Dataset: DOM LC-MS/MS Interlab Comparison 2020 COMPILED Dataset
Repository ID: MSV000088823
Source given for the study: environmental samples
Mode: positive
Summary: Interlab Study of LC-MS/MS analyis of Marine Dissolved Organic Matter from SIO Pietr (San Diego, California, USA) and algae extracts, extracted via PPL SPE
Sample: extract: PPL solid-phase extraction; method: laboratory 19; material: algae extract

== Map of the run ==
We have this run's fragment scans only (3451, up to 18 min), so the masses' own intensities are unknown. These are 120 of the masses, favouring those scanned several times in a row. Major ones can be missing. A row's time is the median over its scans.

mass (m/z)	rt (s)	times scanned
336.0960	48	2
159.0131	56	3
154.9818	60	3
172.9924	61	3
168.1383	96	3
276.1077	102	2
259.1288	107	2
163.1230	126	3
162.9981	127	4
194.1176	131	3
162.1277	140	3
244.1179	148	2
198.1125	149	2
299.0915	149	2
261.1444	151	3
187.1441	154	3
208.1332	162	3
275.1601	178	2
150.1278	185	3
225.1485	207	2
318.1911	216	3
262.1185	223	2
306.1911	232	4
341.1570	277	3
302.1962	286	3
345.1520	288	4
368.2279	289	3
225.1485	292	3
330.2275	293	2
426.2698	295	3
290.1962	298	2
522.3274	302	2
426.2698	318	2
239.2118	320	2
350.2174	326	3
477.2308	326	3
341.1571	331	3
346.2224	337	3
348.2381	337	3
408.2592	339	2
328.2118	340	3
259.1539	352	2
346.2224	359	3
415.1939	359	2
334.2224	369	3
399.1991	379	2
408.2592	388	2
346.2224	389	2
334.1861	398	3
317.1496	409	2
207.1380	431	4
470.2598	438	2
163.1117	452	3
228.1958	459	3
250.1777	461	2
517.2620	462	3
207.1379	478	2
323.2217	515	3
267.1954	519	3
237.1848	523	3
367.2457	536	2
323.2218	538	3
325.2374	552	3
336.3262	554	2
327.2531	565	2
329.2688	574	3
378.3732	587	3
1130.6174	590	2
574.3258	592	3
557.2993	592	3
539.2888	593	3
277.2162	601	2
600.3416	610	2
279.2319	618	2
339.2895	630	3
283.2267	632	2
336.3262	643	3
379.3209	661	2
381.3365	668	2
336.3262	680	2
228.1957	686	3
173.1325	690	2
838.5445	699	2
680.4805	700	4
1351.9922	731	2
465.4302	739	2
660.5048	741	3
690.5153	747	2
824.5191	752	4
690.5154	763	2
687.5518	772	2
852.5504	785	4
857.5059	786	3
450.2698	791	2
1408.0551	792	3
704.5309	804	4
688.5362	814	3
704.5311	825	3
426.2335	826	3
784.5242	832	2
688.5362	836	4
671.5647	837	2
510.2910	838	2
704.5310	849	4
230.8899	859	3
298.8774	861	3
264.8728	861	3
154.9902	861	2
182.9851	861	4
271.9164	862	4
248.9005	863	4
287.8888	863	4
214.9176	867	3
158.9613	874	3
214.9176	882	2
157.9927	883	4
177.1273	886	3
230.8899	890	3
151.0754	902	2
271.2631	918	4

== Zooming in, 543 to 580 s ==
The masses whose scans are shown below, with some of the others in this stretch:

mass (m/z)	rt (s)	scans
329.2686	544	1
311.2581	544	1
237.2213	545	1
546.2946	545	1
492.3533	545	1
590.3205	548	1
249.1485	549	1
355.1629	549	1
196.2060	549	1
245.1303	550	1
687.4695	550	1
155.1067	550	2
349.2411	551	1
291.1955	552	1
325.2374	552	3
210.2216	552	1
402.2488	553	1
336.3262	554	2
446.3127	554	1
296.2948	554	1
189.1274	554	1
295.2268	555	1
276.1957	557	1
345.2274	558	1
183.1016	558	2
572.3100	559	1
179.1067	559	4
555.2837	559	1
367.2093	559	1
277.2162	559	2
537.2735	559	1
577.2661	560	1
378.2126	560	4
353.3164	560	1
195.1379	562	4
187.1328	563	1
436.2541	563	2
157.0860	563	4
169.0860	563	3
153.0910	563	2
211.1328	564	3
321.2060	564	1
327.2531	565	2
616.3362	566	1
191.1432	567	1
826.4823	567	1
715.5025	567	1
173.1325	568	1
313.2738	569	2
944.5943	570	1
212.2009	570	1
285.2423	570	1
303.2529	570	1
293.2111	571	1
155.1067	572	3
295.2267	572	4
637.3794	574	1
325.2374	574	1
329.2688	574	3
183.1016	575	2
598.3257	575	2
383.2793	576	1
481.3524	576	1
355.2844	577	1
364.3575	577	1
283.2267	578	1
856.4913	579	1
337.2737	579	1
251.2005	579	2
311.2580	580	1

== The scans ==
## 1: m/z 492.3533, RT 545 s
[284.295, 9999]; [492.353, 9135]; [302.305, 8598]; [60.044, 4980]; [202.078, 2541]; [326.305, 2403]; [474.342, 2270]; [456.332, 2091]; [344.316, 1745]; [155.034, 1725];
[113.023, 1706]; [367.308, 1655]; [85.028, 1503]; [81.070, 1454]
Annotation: Likely formula C25H49NO8 ([M+H]+, ion C25H50NO8+). Estimated probability 0.84.
Fragment ions:
m/z 60.044 C2H6NO+
m/z 81.070 C6H9+
m/z 85.028 C4H5O2+
m/z 113.023 C5H5O3+
m/z 155.034 C7H7O4+
m/z 284.295 C18H38NO+
m/z 302.305 C18H40NO2+
m/z 326.305 C20H40NO2+
m/z 344.316 C20H42NO3+
m/z 456.332 C25H46NO6+
m/z 474.342 C25H48NO7+
m/z 492.353 C25H50NO8+ (precursor)

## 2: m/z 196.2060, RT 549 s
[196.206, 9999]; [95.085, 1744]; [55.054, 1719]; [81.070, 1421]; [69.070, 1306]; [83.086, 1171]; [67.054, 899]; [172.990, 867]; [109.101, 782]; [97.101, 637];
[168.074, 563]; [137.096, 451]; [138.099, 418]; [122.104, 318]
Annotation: Composition C13H26N+; not identified further. Estimated probability 1.00.
Fragment ions:
m/z 55.054 C4H7+
m/z 67.054 C5H7+
m/z 69.070 C5H9+
m/z 81.070 C6H9+
m/z 83.086 C6H11+
m/z 95.085 C7H11+
m/z 97.101 C7H13+
m/z 109.101 C8H13+
m/z 196.206 C13H26N+ (precursor)

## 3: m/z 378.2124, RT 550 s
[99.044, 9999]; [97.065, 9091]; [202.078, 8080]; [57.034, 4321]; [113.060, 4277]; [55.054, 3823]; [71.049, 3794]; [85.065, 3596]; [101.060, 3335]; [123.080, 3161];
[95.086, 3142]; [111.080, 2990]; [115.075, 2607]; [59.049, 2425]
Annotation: Likely formula C17H28O8 ([M+NH4]+, ion C17H32NO8+). Estimated probability 0.86.
Ranked candidates for C17H28O8 [M+NH4]+:
0.13 C(OCC(COCC1CO1)(COCC1CO1)COCC1CO1)C1CO1
0.87 other
Fragment ions:
m/z 55.054 C4H7+
m/z 57.034 C3H5O+
m/z 59.049 C3H7O+
m/z 71.049 C4H7O+
m/z 85.065 C5H9O+
m/z 95.086 C7H11+
m/z 97.065 C6H9O+
m/z 99.044 C5H7O2+
m/z 101.060 C5H9O2+
m/z 111.080 C7H11O+
m/z 113.060 C6H9O2+
m/z 115.075 C6H11O2+

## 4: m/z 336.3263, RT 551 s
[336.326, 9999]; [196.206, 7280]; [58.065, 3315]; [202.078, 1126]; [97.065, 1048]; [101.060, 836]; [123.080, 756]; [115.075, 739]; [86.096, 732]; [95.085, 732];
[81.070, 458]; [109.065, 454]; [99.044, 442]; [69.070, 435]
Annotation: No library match. Ranked ion formulas (unconfirmed): C22H42NO+, score 0.47. Small ions: 115.075 C6H11O2+, 109.065 C7H9O+, 101.060 C5H9O2+, 99.044 C5H7O2+, 97.065 C6H9O+, 95.085 C7H11+, 86.096 C5H12N+, 81.070 C6H9+, 69.070 C5H9+, 58.065 C3H8N+.

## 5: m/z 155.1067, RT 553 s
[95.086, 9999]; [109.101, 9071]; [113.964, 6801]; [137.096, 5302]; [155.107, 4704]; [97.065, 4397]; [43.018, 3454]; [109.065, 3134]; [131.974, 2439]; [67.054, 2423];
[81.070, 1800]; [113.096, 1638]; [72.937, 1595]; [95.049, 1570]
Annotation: Likely formula C9H14O2 ([M+H]+, ion C9H15O2+). Estimated probability 0.84.
Fragment ions:
m/z 43.018 C2H3O+
m/z 67.054 C5H7+
m/z 81.070 C6H9+
m/z 95.049 C6H7O+
m/z 95.086 C7H11+
m/z 97.065 C6H9O+
m/z 109.065 C7H9O+
m/z 109.101 C8H13+
m/z 113.096 C7H13O+
m/z 155.107 C9H15O2+ (precursor)

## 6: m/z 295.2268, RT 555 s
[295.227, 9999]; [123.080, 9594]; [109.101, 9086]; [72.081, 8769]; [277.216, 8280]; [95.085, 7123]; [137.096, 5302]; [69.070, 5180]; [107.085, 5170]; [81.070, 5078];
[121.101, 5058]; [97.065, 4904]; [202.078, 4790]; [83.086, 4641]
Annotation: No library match. No formula scored well. Losses from the precursor: H2O to 277.216. Small ions: 109.101 C8H13+, 107.085 C8H11+, 97.065 C6H9O+, 95.085 C7H11+, 83.086 C6H11+, 81.070 C6H9+, 72.081 C4H10N+, 69.070 C5H9+.

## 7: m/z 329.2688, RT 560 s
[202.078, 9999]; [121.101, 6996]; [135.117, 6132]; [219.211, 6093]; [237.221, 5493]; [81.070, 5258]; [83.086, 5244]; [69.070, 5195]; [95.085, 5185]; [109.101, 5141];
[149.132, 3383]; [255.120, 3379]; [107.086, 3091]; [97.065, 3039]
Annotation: Composition C19H37O4+; not identified further. Estimated probability 1.00. Class: Glycerolipids.
Fragment ions:
m/z 69.070 C5H9+
m/z 81.070 C6H9+
m/z 83.086 C6H11+
m/z 95.085 C7H11+
m/z 97.065 C6H9O+
m/z 107.086 C8H11+
m/z 109.101 C8H13+
m/z 135.117 C10H15+
m/z 149.132 C11H17+
m/z 219.211 C16H27+
m/z 237.221 C16H29O+

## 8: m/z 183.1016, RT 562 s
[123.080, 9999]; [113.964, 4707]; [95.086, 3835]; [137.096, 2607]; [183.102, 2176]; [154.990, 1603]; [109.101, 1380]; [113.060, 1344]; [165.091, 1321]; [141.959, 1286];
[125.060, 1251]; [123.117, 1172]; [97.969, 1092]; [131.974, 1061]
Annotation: Likely formula C10H14O3 ([M+H]+, ion C10H15O3+). Estimated probability 0.85.
Fragment ions:
m/z 95.086 C7H11+
m/z 109.101 C8H13+
m/z 113.060 C6H9O2+
m/z 125.060 C7H9O2+
m/z 165.091 C10H13O2+
m/z 183.102 C10H15O3+ (precursor)

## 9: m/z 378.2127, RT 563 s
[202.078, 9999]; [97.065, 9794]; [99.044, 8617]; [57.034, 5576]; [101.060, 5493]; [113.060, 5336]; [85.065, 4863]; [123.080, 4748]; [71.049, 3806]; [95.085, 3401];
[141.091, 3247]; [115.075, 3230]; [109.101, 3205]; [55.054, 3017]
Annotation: Likely formula C17H28O8 ([M+NH4]+, ion C17H32NO8+). Estimated probability 0.86.
Ranked candidates for C17H28O8 [M+NH4]+:
0.13 C(OCC(COCC1CO1)(COCC1CO1)COCC1CO1)C1CO1
0.87 other
Fragment ions:
m/z 55.054 C4H7+
m/z 57.034 C3H5O+
m/z 71.049 C4H7O+
m/z 85.065 C5H9O+
m/z 95.085 C7H11+
m/z 97.065 C6H9O+
m/z 99.044 C5H7O2+
m/z 101.060 C5H9O2+
m/z 109.101 C8H13+
m/z 113.060 C6H9O2+
m/z 115.075 C6H11O2+
m/z 141.091 C8H13O2+

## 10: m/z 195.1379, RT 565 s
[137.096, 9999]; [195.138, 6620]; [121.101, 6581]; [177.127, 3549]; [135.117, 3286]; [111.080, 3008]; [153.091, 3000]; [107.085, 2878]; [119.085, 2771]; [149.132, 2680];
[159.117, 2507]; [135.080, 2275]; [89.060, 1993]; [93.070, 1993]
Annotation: Composition C12H19O2+; not identified further. Estimated probability 1.00.
Fragment ions:
m/z 93.070 C7H9+
m/z 107.085 C8H11+
m/z 111.080 C7H11O+
m/z 119.085 C9H11+
m/z 135.080 C9H11O+
m/z 135.117 C10H15+
m/z 149.132 C11H17+
m/z 153.091 C9H13O2+
m/z 159.117 C12H15+
m/z 177.127 C12H17O+
m/z 195.138 C12H19O2+ (precursor)

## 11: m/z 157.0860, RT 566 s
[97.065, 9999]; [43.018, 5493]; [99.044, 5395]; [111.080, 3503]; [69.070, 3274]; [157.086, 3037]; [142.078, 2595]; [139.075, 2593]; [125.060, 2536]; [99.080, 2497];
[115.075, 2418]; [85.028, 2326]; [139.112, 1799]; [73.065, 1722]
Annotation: Composition C8H13O3+; not identified further. Estimated probability 1.00.
Fragment ions:
m/z 43.018 C2H3O+
m/z 69.070 C5H9+
m/z 73.065 C4H9O+
m/z 85.028 C4H5O2+
m/z 97.065 C6H9O+
m/z 99.044 C5H7O2+
m/z 99.080 C6H11O+
m/z 111.080 C7H11O+
m/z 115.075 C6H11O2+
m/z 125.060 C7H9O2+
m/z 139.075 C8H11O2+
m/z 157.086 C8H13O3+ (precursor)

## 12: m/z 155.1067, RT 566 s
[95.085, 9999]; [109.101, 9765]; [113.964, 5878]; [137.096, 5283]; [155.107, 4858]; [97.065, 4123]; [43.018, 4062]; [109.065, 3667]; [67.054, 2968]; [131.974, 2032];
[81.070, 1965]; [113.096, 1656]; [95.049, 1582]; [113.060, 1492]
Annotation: Likely formula C9H14O2 ([M+H]+, ion C9H15O2+). Estimated probability 0.88.
Fragment ions:
m/z 43.018 C2H3O+
m/z 67.054 C5H7+
m/z 81.070 C6H9+
m/z 95.049 C6H7O+
m/z 95.085 C7H11+
m/z 97.065 C6H9O+
m/z 109.065 C7H9O+
m/z 109.101 C8H13+
m/z 113.060 C6H9O2+
m/z 113.096 C7H13O+
m/z 155.107 C9H15O2+ (precursor)

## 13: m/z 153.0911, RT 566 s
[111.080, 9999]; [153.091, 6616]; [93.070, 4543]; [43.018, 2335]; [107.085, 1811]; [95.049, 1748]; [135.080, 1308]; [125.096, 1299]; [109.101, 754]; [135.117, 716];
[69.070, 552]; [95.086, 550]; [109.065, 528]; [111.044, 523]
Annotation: Composition C9H13O2+; not identified further. Estimated probability 0.99.
Fragment ions:
m/z 43.018 C2H3O+
m/z 69.070 C5H9+
m/z 93.070 C7H9+
m/z 95.049 C6H7O+
m/z 95.086 C7H11+
m/z 107.085 C8H11+
m/z 109.065 C7H9O+
m/z 109.101 C8H13+
m/z 111.044 C6H7O2+
m/z 111.080 C7H11O+
m/z 135.080 C9H11O+
m/z 153.091 C9H13O2+ (precursor)

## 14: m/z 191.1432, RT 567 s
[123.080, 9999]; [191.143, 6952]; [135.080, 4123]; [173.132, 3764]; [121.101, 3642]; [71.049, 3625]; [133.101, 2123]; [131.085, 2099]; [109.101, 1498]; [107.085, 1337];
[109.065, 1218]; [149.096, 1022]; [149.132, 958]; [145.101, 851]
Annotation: Composition C13H19O+; not identified further. Estimated probability 1.00.
Ranked candidates for C13H18O [M+H]+:
0.13 4-(2,6,6-trimethylcyclohex-2-en-1-ylidene)but-3-en-2-one, CC(=O)C=C=C1C(C)=CCCC1(C)C
0.04 4-(6,6-dimethyl-2-bicyclo[3.1.1]hept-2-enyl)but-3-en-2-one, CC(=O)C=CC1=CCC2CC1C2(C)C
0.83 other
Fragment ions:
m/z 71.049 C4H7O+
m/z 107.085 C8H11+
m/z 109.065 C7H9O+
m/z 109.101 C8H13+
m/z 131.085 C10H11+
m/z 133.101 C10H13+
m/z 135.080 C9H11O+
m/z 145.101 C11H13+
m/z 149.096 C10H13O+
m/z 149.132 C11H17+
m/z 173.132 C13H17+
m/z 191.143 C13H19O+ (precursor)

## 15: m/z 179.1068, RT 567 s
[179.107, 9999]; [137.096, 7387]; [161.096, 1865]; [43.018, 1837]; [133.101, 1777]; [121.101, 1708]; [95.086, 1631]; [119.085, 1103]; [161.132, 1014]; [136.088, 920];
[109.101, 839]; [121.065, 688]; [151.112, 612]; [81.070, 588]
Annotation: Likely formula C11H14O2 ([M+H]+, ion C11H15O2+). Estimated probability 0.82.
Ranked candidates for C11H14O2 [M+H]+:
0.16 3-acetyl-2,4,4-trimethylcyclohexa-2,5-dien-1-one, CC(=O)C1=C(C)C(=O)C=CC1(C)C
0.10 2,6-dimethyl-6-(2-oxopropyl)cyclohexa-2,4-dien-1-one, CC(=O)CC1(C)C=CC=C(C)C1=O
0.07 5-acetyl-4,6,6-trimethylcyclohexa-2,4-dien-1-one, CC(=O)C1=C(C)C=CC(=O)C1(C)C
0.67 other
Fragment ions:
m/z 43.018 C2H3O+
m/z 81.070 C6H9+
m/z 95.086 C7H11+
m/z 109.101 C8H13+
m/z 119.085 C9H11+
m/z 121.065 C8H9O+
m/z 133.101 C10H13+
m/z 136.088 C9H12O+•
m/z 151.112 C10H15O+
m/z 161.096 C11H13O+
m/z 179.107 C11H15O2+ (precursor)

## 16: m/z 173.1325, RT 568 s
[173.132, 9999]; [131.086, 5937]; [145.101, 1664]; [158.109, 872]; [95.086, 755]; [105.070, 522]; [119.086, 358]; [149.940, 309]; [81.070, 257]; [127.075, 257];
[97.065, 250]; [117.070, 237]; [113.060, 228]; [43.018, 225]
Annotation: Composition C13H17+; not identified further. Estimated probability 1.00.
Fragment ions:
m/z 81.070 C6H9+
m/z 95.086 C7H11+
m/z 105.070 C8H9+
m/z 119.086 C9H11+
m/z 131.086 C10H11+
m/z 145.101 C11H13+
m/z 158.109 C12H14+•
m/z 173.132 C13H17+ (precursor)

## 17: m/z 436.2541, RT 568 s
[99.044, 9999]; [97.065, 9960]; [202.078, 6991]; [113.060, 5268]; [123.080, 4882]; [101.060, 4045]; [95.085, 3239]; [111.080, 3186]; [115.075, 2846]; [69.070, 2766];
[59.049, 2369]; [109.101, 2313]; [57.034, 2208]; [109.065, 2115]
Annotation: Likely formula C20H34O9 ([M+NH4]+, ion C20H38NO9+). Estimated probability 0.92.
Fragment ions:
m/z 57.034 C3H5O+
m/z 59.049 C3H7O+
m/z 69.070 C5H9+
m/z 95.085 C7H11+
m/z 97.065 C6H9O+
m/z 99.044 C5H7O2+
m/z 101.060 C5H9O2+
m/z 109.065 C7H9O+
m/z 109.101 C8H13+
m/z 111.080 C7H11O+
m/z 113.060 C6H9O2+
m/z 115.075 C6H11O2+

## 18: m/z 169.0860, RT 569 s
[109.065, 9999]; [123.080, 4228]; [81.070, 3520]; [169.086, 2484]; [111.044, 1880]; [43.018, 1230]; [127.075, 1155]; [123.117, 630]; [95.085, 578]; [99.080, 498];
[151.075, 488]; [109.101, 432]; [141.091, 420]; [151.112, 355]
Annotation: Composition C9H13O3+; not identified further. Estimated probability 1.00.
Fragment ions:
m/z 43.018 C2H3O+
m/z 81.070 C6H9+
m/z 95.085 C7H11+
m/z 99.080 C6H11O+
m/z 109.065 C7H9O+
m/z 111.044 C6H7O2+
m/z 127.075 C7H11O2+
m/z 141.091 C8H13O2+
m/z 151.075 C9H11O2+
m/z 169.086 C9H13O3+ (precursor)

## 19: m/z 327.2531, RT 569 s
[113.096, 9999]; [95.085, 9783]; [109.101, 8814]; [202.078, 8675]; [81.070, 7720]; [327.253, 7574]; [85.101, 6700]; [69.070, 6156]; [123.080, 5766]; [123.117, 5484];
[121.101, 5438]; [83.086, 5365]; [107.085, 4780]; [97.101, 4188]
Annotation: Likely formula C19H34O4 ([M+H]+, ion C19H35O4+). Estimated probability 0.77.
Fragment ions:
m/z 69.070 C5H9+
m/z 81.070 C6H9+
m/z 83.086 C6H11+
m/z 85.101 C6H13+
m/z 95.085 C7H11+
m/z 97.101 C7H13+
m/z 107.085 C8H11+
m/z 109.101 C8H13+
m/z 113.096 C7H13O+
m/z 327.253 C19H35O4+ (precursor)

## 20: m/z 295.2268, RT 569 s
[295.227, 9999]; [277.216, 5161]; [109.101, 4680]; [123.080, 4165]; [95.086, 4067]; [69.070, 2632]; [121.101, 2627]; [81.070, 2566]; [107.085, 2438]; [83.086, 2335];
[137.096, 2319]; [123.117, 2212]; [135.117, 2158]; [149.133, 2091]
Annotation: Composition C18H31O3+; not identified further. Estimated probability 1.00.
Fragment ions:
m/z 69.070 C5H9+
m/z 81.070 C6H9+
m/z 83.086 C6H11+
m/z 95.086 C7H11+
m/z 107.085 C8H11+
m/z 109.101 C8H13+
m/z 135.117 C10H15+
m/z 149.133 C11H17+
m/z 277.216 C18H29O2+
m/z 295.227 C18H31O3+ (precursor)

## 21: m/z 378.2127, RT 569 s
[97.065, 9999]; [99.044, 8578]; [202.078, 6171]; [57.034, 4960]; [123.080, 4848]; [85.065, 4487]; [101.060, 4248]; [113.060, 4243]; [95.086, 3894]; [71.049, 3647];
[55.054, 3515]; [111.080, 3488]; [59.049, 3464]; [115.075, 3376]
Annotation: Likely formula C17H28O8 ([M+NH4]+, ion C17H32NO8+). Estimated probability 0.86.
Ranked candidates for C17H28O8 [M+NH4]+:
0.13 C(OCC(COCC1CO1)(COCC1CO1)COCC1CO1)C1CO1
0.87 other
Fragment ions:
m/z 55.054 C4H7+
m/z 57.034 C3H5O+
m/z 59.049 C3H7O+
m/z 71.049 C4H7O+
m/z 85.065 C5H9O+
m/z 95.086 C7H11+
m/z 97.065 C6H9O+
m/z 99.044 C5H7O2+
m/z 101.060 C5H9O2+
m/z 111.080 C7H11O+
m/z 113.060 C6H9O2+
m/z 115.075 C6H11O2+

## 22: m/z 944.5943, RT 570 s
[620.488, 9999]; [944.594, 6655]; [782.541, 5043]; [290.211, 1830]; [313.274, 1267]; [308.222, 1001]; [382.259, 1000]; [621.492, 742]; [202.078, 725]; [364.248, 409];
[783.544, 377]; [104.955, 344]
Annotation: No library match. No formula scored well. Losses from the precursor: C6H10O5 to 782.541, C12H20O10 to 620.488.

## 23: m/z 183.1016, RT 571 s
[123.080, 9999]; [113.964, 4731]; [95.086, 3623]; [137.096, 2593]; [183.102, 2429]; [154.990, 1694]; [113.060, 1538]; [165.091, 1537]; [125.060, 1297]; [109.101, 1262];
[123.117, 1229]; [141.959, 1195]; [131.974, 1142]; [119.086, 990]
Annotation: Likely formula C10H14O3 ([M+H]+, ion C10H15O3+). Estimated probability 0.86.
Fragment ions:
m/z 95.086 C7H11+
m/z 109.101 C8H13+
m/z 113.060 C6H9O2+
m/z 119.086 C9H11+
m/z 125.060 C7H9O2+
m/z 165.091 C10H13O2+
m/z 183.102 C10H15O3+ (precursor)

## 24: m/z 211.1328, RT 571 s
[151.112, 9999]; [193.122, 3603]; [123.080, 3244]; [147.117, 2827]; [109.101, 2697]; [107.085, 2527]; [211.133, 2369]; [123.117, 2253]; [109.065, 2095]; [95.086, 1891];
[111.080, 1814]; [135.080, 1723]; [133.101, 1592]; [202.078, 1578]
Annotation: Likely formula C12H18O3 ([M+H]+, ion C12H19O3+). Estimated probability 0.84.
Fragment ions:
m/z 95.086 C7H11+
m/z 107.085 C8H11+
m/z 109.065 C7H9O+
m/z 109.101 C8H13+
m/z 111.080 C7H11O+
m/z 133.101 C10H13+
m/z 135.080 C9H11O+
m/z 147.117 C11H15+
m/z 151.112 C10H15O+
m/z 193.122 C12H17O2+
m/z 211.133 C12H19O3+ (precursor)

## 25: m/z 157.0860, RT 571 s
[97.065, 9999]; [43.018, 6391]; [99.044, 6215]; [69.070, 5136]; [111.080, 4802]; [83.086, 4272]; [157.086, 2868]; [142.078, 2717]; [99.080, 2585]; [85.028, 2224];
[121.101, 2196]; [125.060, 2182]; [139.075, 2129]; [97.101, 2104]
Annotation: Composition C8H13O3+; not identified further. Estimated probability 1.00.
Fragment ions:
m/z 43.018 C2H3O+
m/z 69.070 C5H9+
m/z 83.086 C6H11+
m/z 85.028 C4H5O2+
m/z 97.065 C6H9O+
m/z 99.044 C5H7O2+
m/z 99.080 C6H11O+
m/z 111.080 C7H11O+
m/z 125.060 C7H9O2+
m/z 139.075 C8H11O2+
m/z 157.086 C8H13O3+ (precursor)

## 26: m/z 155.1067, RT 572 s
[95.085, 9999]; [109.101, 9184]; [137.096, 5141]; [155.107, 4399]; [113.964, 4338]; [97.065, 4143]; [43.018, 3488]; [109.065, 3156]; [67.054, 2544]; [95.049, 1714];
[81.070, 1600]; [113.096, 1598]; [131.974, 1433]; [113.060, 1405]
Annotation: Likely formula C9H14O2 ([M+H]+, ion C9H15O2+). Estimated probability 0.84.
Fragment ions:
m/z 43.018 C2H3O+
m/z 67.054 C5H7+
m/z 81.070 C6H9+
m/z 95.049 C6H7O+
m/z 95.085 C7H11+
m/z 97.065 C6H9O+
m/z 109.065 C7H9O+
m/z 109.101 C8H13+
m/z 113.060 C6H9O2+
m/z 113.096 C7H13O+
m/z 155.107 C9H15O2+ (precursor)

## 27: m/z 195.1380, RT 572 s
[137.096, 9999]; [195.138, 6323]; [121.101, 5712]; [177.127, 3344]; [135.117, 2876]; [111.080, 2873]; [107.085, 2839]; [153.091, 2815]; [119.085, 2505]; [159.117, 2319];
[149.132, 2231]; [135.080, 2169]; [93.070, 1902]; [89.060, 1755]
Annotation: Composition C12H19O2+; not identified further. Estimated probability 1.00.
Fragment ions:
m/z 93.070 C7H9+
m/z 107.085 C8H11+
m/z 111.080 C7H11O+
m/z 119.085 C9H11+
m/z 135.080 C9H11O+
m/z 135.117 C10H15+
m/z 149.132 C11H17+
m/z 153.091 C9H13O2+
m/z 159.117 C12H15+
m/z 177.127 C12H17O+
m/z 195.138 C12H19O2+ (precursor)

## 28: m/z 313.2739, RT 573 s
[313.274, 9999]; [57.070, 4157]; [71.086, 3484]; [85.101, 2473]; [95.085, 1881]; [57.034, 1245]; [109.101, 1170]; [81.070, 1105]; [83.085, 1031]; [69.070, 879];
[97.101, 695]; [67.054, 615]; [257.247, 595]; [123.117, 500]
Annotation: Composition C19H37O3+; not identified further. Estimated probability 1.00. Class: Glycerolipids.
Fragment ions:
m/z 57.034 C3H5O+
m/z 57.070 C4H9+
m/z 67.054 C5H7+
m/z 69.070 C5H9+
m/z 71.086 C5H11+
m/z 81.070 C6H9+
m/z 83.085 C6H11+
m/z 85.101 C6H13+
m/z 95.085 C7H11+
m/z 97.101 C7H13+
m/z 109.101 C8H13+
m/z 257.247 C16H33O2+
m/z 313.274 C19H37O3+ (precursor)

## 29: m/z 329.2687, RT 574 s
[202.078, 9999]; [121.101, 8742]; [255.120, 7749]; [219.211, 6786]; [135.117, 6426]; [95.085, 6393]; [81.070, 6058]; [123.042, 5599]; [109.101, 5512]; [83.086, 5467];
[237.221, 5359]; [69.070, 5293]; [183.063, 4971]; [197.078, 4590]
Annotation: Composition C19H37O4+; not identified further. Estimated probability 1.00. Class: Glycerolipids.
Fragment ions:
m/z 69.070 C5H9+
m/z 81.070 C6H9+
m/z 83.086 C6H11+
m/z 95.085 C7H11+
m/z 109.101 C8H13+
m/z 135.117 C10H15+
m/z 219.211 C16H27+
m/z 237.221 C16H29O+

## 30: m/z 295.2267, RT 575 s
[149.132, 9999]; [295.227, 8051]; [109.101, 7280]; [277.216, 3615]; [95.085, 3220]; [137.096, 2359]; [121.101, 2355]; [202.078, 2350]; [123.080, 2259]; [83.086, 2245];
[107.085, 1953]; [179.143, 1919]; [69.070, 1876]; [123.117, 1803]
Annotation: Composition C18H31O3+; not identified further. Estimated probability 0.99.
Fragment ions:
m/z 69.070 C5H9+
m/z 83.086 C6H11+
m/z 95.085 C7H11+
m/z 107.085 C8H11+
m/z 109.101 C8H13+
m/z 149.132 C11H17+
m/z 179.143 C12H19O+
m/z 277.216 C18H29O2+
m/z 295.227 C18H31O3+ (precursor)

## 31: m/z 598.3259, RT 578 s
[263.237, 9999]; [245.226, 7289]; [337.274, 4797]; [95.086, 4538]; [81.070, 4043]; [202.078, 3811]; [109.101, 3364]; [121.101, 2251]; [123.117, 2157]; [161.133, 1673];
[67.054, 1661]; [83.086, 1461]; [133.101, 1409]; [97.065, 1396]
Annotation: A weak lead: SQMG 18:2, C27H48O11S, [M+NH4]+. Estimated probability 0.57.
Fragment ions:
m/z 67.054 C5H7+
m/z 81.070 C6H9+
m/z 83.086 C6H11+
m/z 95.086 C7H11+
m/z 97.065 C6H9O+
m/z 109.101 C8H13+
m/z 133.101 C10H13+
m/z 161.133 C12H17+
m/z 245.226 C18H29+
m/z 263.237 C18H31O+
m/z 337.274 C21H37O3+

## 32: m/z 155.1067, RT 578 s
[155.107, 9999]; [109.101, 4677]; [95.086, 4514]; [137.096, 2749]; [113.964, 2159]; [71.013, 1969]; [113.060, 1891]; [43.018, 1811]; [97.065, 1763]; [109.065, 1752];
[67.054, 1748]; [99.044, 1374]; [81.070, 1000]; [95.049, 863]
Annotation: Composition C9H15O2+; not identified further. Estimated probability 1.00.
Fragment ions:
m/z 43.018 C2H3O+
m/z 67.054 C5H7+
m/z 71.013 C3H3O2+
m/z 81.070 C6H9+
m/z 95.049 C6H7O+
m/z 95.086 C7H11+
m/z 97.065 C6H9O+
m/z 99.044 C5H7O2+
m/z 109.065 C7H9O+
m/z 109.101 C8H13+
m/z 113.060 C6H9O2+
m/z 155.107 C9H15O2+ (precursor)

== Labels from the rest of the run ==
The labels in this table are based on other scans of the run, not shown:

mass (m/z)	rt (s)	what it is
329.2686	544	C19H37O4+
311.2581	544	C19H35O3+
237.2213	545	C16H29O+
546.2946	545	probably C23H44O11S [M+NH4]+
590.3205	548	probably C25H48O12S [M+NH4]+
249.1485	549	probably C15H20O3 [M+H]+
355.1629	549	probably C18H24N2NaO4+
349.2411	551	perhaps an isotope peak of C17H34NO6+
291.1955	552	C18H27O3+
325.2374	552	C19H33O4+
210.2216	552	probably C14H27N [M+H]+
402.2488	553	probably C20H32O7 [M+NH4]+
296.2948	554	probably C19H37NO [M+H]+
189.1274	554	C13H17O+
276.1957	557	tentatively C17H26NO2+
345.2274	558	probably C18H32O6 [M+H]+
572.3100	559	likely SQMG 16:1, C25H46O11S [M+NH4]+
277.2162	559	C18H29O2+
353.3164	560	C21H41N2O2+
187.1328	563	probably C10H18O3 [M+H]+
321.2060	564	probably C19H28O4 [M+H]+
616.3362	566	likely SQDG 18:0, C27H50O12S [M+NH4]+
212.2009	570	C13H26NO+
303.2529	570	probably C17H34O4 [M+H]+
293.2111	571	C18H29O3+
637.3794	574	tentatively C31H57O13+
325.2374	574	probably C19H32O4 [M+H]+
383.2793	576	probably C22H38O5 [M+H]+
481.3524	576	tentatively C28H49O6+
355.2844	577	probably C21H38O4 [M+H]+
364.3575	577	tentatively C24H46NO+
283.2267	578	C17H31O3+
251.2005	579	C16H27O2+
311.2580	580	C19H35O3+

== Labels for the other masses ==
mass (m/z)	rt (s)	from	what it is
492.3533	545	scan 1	probably C25H49NO8 [M+H]+
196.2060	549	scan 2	C13H26N+
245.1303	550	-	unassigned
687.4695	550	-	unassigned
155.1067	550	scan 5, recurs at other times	probably C9H14O2 [M+H]+ (perhaps background, or a peak's tail)
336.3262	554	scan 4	unassigned
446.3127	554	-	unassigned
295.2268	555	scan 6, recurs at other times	unassigned (perhaps background, or a peak's tail)
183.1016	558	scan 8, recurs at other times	probably C10H14O3 [M+H]+ (perhaps background, or a peak's tail)
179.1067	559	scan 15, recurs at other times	probably C11H14O2 [M+H]+ (perhaps background, or a peak's tail)
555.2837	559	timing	probably [M+H]+ of the molecule that gives 572.3100 (likely SQMG 16:1)
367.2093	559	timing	probably [M+Na]+ of the molecule that gives 345.2274 (C18H32O6)
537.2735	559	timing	probably [M+H-H2O]+ of the molecule that gives 572.3100 (likely SQMG 16:1)
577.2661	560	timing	probably [M+Na]+ of the molecule that gives 572.3100 (likely SQMG 16:1)
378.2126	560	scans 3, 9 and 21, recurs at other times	probably C17H28O8 [M+NH4]+ (perhaps background, or a peak's tail)
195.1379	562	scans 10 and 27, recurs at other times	C12H19O2+ (perhaps background, or a peak's tail)
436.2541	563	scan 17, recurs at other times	probably C20H34O9 [M+NH4]+ (perhaps background, or a peak's tail)
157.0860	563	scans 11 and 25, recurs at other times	C8H13O3+ (perhaps background, or a peak's tail)
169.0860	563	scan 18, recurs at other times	C9H13O3+ (perhaps background, or a peak's tail)
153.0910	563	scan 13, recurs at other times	C9H13O2+ (perhaps background, or a peak's tail)
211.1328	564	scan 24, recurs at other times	probably C12H18O3 [M+H]+ (perhaps background, or a peak's tail)
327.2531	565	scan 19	probably C19H34O4 [M+H]+
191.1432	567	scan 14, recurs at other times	C13H19O+ (perhaps background, or a peak's tail)
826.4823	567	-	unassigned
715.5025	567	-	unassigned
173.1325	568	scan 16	C13H17+
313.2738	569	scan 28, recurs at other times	C19H37O3+ (perhaps background, or a peak's tail)
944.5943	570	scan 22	unassigned
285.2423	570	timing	probably [M+H-H2O]+ of the molecule that gives 303.2529 (C17H34O4)
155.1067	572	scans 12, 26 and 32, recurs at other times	probably C9H14O2 [M+H]+ (perhaps background, or a peak's tail)
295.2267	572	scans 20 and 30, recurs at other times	C18H31O3+ (perhaps background, or a peak's tail)
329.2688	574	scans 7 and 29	C19H37O4+
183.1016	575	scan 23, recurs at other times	probably C10H14O3 [M+H]+ (perhaps background, or a peak's tail)
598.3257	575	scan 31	tentatively SQMG 18:2, C27H48O11S [M+NH4]+
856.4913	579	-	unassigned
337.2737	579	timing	probably [M+H-H2O]+ of the molecule that gives 355.2844 (C21H38O4)

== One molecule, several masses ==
- At 558 s, 2 masses probably come from one molecule, C18H32O6: 345.2274 [M+H]+ and 367.2093 [M+Na]+.
- At 559 s, 4 masses probably come from one molecule, likely SQMG 16:1 (C25H46O11S): 572.3100 [M+NH4]+, 555.2837 [M+H]+, 577.2661 [M+Na]+ and 537.2735 [M+H-H2O]+.
- At 570 s, 2 masses probably come from one molecule, C17H34O4: 303.2529 [M+H]+ and 285.2423 [M+H-H2O]+.
- At 577 s, 2 masses probably come from one molecule, C21H38O4: 355.2844 [M+H]+ and 337.2737 [M+H-H2O]+.